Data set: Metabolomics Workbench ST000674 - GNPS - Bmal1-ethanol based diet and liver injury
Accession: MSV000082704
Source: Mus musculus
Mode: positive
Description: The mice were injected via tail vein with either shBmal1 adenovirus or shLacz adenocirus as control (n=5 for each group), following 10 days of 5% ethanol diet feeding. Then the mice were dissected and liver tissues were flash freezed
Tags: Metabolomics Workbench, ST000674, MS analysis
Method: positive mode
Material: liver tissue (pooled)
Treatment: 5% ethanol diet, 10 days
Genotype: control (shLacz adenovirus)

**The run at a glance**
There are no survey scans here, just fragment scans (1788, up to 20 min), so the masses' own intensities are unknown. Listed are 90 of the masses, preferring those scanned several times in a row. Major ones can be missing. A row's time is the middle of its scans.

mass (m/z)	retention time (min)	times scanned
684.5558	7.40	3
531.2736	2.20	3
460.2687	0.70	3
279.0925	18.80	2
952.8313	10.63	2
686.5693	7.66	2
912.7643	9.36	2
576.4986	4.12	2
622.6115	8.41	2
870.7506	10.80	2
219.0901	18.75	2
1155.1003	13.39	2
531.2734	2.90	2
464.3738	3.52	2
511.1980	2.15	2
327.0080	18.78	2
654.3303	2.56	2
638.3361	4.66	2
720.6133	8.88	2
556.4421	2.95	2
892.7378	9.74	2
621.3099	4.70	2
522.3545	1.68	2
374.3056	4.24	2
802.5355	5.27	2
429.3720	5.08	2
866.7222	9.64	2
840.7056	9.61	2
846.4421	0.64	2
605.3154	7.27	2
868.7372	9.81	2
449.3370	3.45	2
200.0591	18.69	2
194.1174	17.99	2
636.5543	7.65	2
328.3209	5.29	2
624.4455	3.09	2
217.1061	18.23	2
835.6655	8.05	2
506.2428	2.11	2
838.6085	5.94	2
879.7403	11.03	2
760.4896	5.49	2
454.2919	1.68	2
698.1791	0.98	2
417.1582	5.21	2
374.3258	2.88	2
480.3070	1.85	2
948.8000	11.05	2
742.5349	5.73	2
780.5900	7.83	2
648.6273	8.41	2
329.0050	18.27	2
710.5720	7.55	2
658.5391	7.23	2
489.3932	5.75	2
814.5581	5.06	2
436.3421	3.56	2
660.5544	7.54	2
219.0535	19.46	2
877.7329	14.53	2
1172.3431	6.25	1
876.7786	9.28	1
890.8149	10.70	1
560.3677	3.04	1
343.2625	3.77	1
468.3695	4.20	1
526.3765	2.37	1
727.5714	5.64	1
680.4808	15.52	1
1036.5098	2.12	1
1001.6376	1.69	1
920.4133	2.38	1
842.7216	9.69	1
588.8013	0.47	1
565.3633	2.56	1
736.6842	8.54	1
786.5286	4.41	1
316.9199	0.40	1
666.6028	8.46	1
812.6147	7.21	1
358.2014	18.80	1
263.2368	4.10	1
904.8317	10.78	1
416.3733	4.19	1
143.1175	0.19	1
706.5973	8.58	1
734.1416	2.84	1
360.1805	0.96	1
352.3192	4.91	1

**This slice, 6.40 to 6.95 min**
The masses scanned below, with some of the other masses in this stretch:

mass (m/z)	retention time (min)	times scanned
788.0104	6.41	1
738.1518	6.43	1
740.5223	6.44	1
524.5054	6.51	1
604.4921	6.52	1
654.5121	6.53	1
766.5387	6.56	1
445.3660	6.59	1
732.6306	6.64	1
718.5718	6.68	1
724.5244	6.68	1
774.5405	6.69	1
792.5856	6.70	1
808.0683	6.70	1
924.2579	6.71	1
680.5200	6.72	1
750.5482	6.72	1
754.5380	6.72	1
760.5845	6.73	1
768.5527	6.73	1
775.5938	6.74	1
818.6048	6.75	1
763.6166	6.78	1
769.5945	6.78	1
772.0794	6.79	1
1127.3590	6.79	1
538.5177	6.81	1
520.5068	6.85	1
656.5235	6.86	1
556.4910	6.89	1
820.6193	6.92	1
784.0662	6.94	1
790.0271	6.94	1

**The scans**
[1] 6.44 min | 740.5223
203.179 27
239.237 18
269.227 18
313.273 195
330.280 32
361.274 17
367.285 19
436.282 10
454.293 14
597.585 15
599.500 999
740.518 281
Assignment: Level 3: PE 36:4 | C41H74NO8P | [M+H]+.
Peak assignments: 740.518 = C41H75NO8P+ (precursor); 599.500 = C39H67O4+; 313.273 = C19H37O3+

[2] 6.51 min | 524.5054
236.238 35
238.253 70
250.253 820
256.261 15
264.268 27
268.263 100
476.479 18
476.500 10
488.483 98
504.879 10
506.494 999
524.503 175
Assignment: Tentatively the lipid Cer 33:1;O2 (C33H65NO3, [M+H]+).
Peak assignments: 524.503 = C33H66NO3+ (precursor); 506.494 = C33H64NO2+ loss of H2O; 488.483 = C33H62NO+ loss of 2 H2O; 268.263 = C17H34NO+; 250.253 = C17H32N+; 238.253 = C16H32N+

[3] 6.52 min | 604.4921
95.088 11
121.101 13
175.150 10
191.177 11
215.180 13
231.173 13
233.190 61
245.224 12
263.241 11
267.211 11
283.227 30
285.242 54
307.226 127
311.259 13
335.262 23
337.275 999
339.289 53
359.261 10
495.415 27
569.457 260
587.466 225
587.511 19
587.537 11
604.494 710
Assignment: [M+NH4]+ of DG 16:3_18:2, C37H62O5 (rule-based lipid annotation).
Peak assignments: 604.494 = C37H66NO5+ (precursor); 587.466 = C37H63O5+ loss of NH3; 569.457 = C37H61O4+ loss of H2O + NH3; 339.289 = C21H39O3+; 337.275 = C21H37O3+; 307.226 = C19H31O3+; 285.242 = C17H33O3+; 233.190 = C16H25O+

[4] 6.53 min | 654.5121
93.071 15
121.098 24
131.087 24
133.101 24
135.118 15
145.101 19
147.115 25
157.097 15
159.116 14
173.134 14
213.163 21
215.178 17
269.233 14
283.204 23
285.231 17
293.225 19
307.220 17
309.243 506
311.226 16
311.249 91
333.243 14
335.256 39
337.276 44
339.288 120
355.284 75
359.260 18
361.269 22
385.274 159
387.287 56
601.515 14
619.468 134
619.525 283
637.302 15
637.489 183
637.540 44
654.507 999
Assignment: [M+NH4]+ of DG 16:2_22:6, C41H64O5 (rule-based lipid annotation). Chain lengths come from the fragments; sn-positions and double-bond positions are open.
Peak assignments: 654.507 = C41H68NO5+ (precursor); 385.274 = C25H37O3+; 355.284 = C21H39O4+; 339.288 = C21H39O3+; 335.256 = C21H35O3+; 309.243 = C19H33O3+; 213.163 = C16H21+; 133.101 = C10H13+

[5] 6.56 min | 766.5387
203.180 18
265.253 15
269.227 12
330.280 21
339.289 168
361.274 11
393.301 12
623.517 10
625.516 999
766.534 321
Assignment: Lipid: PE 38:5 (C43H76NO8P, [M+H]+).
Peak assignments: 766.534 = C43H77NO8P+ (precursor); 339.289 = C21H39O3+

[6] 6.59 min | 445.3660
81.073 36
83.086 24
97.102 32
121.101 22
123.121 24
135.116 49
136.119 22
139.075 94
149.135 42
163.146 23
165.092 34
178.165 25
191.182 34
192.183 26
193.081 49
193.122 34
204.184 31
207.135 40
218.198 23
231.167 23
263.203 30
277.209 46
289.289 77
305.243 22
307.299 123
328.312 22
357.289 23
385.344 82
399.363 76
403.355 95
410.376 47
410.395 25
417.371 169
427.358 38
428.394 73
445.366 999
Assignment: Best ion formula, uncertain: C29H49O3+.
Structure candidates for C29H48O3 [M+H]+, most likely first: CC12CCC(C(=O)CO)C1C1CCC3C4(C)CCC(O)C(C)(C)C4CCC3(C)C1(C)CC2: 0.05; COC(=O)C1CCC2(C)CCC3(C)C(CCC4C5(C)CCC(O)C(C)(C)C5CCC43C)C12: 0.04; COCC12CCCC1C1CCC3C(C)(CCC4C(C)(C)C(OC(C)=O)CCC43C)C1CC2: 0.03; something else: 0.88
Peak assignments: 445.366 = C29H49O3+ (precursor); 427.358 = C29H47O2+ loss of H2O; 417.371 = C28H49O2+ loss of CO; 403.355 = C27H47O2+ loss of C2H2O; 399.363 = C28H47O+ loss of CH2O2; 385.344 = C27H45O+ loss of C2H4O2; 328.312 = C24H40+•; 307.299 = C21H39O+; 289.289 = C21H37+; 193.122 = C12H17O2+; 165.092 = C10H13O2+; 139.075 = C8H11O2+; 135.116 = C10H15+; 121.101 = C9H13+; 97.102 = C7H13+; 83.086 = C6H11+

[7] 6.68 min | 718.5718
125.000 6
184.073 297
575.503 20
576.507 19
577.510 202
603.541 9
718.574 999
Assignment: Level 3: PC O-32:1 | C40H80NO7P | [M+H]+.
Peak assignments: 718.574 = C40H81NO7P+ (precursor); 575.503 = C37H67O4+; 184.073 = C5H15NO4P+

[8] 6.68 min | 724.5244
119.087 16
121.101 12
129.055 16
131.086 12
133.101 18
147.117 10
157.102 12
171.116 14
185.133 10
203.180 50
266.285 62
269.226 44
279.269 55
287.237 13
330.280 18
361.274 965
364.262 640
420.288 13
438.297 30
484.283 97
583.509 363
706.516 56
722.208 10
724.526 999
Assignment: Tentatively the lipid PE O-36:5 (C41H74NO7P, [M+H]+).
Peak assignments: 724.526 = C41H75NO7P+ (precursor); 706.516 = C41H73NO6P+ loss of H2O; 583.509 = C39H67O3+; 484.283 = C25H43NO6P+; 361.274 = C23H37O3+; 279.269 = C19H35O+; 269.226 = C20H29+; 266.285 = C18H36N+; 203.180 = C15H23+

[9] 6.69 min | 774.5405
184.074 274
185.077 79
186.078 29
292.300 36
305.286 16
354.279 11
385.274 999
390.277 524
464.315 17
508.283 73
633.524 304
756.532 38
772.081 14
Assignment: Ion formula C45H77NO7P+; adduct and structure open.
Peak assignments: 633.524 = C43H69O3+; 508.283 = C27H43NO6P+; 184.074 = C5H15NO4P+

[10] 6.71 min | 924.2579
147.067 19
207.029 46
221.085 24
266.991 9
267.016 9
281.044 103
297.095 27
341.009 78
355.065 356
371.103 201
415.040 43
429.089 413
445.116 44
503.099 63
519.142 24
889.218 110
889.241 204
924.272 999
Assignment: Reads as siloxane background ion.

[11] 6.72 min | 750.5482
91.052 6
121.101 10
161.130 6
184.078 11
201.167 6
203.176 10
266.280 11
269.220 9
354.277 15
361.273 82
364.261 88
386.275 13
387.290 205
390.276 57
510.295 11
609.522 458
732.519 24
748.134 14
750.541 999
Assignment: Ion formula C43H77NO7P+; adduct and structure open.

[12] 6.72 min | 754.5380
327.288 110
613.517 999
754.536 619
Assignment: Ion formula C42H77NO8P+; adduct and structure open. Class: Glycerophospholipids.
Peak assignments: 754.536 = C42H77NO8P+ (precursor); 613.517 = C40H69O4+; 327.288 = C20H39O3+

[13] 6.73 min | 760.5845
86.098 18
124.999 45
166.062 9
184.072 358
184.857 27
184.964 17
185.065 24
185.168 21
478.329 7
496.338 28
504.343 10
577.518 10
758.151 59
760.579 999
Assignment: phosphatidylcholine; PC 34:1; C42H82NO8P; [M+H]+.
Peak assignments: 760.579 = C42H83NO8P+ (precursor); 496.338 = C24H51NO7P+; 124.999 = C2H6O4P+

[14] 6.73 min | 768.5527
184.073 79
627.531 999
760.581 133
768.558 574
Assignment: Ion formula C43H79NO8P+; adduct and structure open. Class: Glycerophospholipids.
Peak assignments: 768.558 = C43H79NO8P+ (precursor); 627.531 = C41H71O4+; 184.073 = C5H15NO4P+

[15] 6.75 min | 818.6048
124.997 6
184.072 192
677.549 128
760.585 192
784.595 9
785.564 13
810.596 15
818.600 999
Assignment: Lipid: PC O-40:7 (C48H84NO7P, [M+H]+).
Peak assignments: 818.600 = C48H85NO7P+ (precursor); 184.072 = C5H15NO4P+

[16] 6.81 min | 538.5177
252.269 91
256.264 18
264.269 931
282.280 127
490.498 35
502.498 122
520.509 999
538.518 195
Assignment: ceramide; Cer 18:1;O2/16:0; C34H67NO3; [M+H]+. Double-bond positions are not determined.
Peak assignments: 538.518 = C34H68NO3+ (precursor); 520.509 = C34H66NO2+ loss of H2O; 502.498 = C34H64NO+ loss of 2 H2O; 282.280 = C18H36NO+; 264.269 = C18H34N+; 252.269 = C17H34N+

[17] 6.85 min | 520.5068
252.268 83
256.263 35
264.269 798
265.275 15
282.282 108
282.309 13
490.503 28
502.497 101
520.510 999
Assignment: Appears at about the same time as scan 16, and the two masses fit one molecule, C34H67NO3, as [M+H]+ there and [M+H-H2O]+ here. That would make the ion C34H66NO2+.
Peak assignments: 520.510 = C34H66NO2+ (precursor); 502.497 = C34H64NO+ loss of H2O; 264.269 = C18H34N+; 256.263 = C16H34NO+; 252.268 = C17H34N+

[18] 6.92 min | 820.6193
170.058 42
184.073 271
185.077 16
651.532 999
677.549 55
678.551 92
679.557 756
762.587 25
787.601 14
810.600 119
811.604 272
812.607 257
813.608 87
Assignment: Ion C48H87NO7P+, likely [M+H]+ of C48H86NO7P; structure open.
Peak assignments: 184.073 = C5H15NO4P+; 170.058 = C4H13NO4P+

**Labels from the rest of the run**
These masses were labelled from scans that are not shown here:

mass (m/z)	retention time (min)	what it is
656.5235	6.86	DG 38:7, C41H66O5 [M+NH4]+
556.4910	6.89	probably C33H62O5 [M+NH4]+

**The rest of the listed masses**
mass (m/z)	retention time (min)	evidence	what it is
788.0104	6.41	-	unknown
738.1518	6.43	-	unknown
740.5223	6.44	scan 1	PE 36:4, C41H74NO8P [M+H]+
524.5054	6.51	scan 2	tentatively Cer 33:1;O2, C33H65NO3 [M+H]+
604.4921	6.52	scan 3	DG 16:3_18:2, C37H62O5 [M+NH4]+
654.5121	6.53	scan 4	DG 16:2_22:6, C41H64O5 [M+NH4]+
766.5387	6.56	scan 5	PE 38:5, C43H76NO8P [M+H]+
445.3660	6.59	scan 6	tentatively C29H49O3+
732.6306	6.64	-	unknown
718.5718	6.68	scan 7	PC O-32:1, C40H80NO7P [M+H]+
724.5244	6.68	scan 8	tentatively PE O-36:5, C41H74NO7P [M+H]+
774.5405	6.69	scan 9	C45H77NO7P+
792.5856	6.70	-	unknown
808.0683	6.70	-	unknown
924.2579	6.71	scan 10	probably a siloxane background ion
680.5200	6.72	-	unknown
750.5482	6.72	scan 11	probably C43H77NO7P+
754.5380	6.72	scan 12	C42H77NO8P+
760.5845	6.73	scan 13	PC 34:1, C42H82NO8P [M+H]+
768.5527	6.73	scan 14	C43H79NO8P+
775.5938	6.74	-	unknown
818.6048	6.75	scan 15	PC O-40:7, C48H84NO7P [M+H]+
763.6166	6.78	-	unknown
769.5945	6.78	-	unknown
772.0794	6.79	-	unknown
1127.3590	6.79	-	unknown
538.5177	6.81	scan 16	Cer 18:1;O2/16:0, C34H67NO3 [M+H]+
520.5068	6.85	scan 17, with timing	probably [M+H-H2O]+ of the molecule that gives 538.5177 (Cer 18:1;O2/16:0)
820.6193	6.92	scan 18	probably C48H86NO7P [M+H]+
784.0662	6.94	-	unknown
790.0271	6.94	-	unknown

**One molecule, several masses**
- At 6.81 min, 2 masses probably come from one molecule, Cer 18:1;O2/16:0 (C34H67NO3): 538.5177 [M+H]+ and 520.5068 [M+H-H2O]+.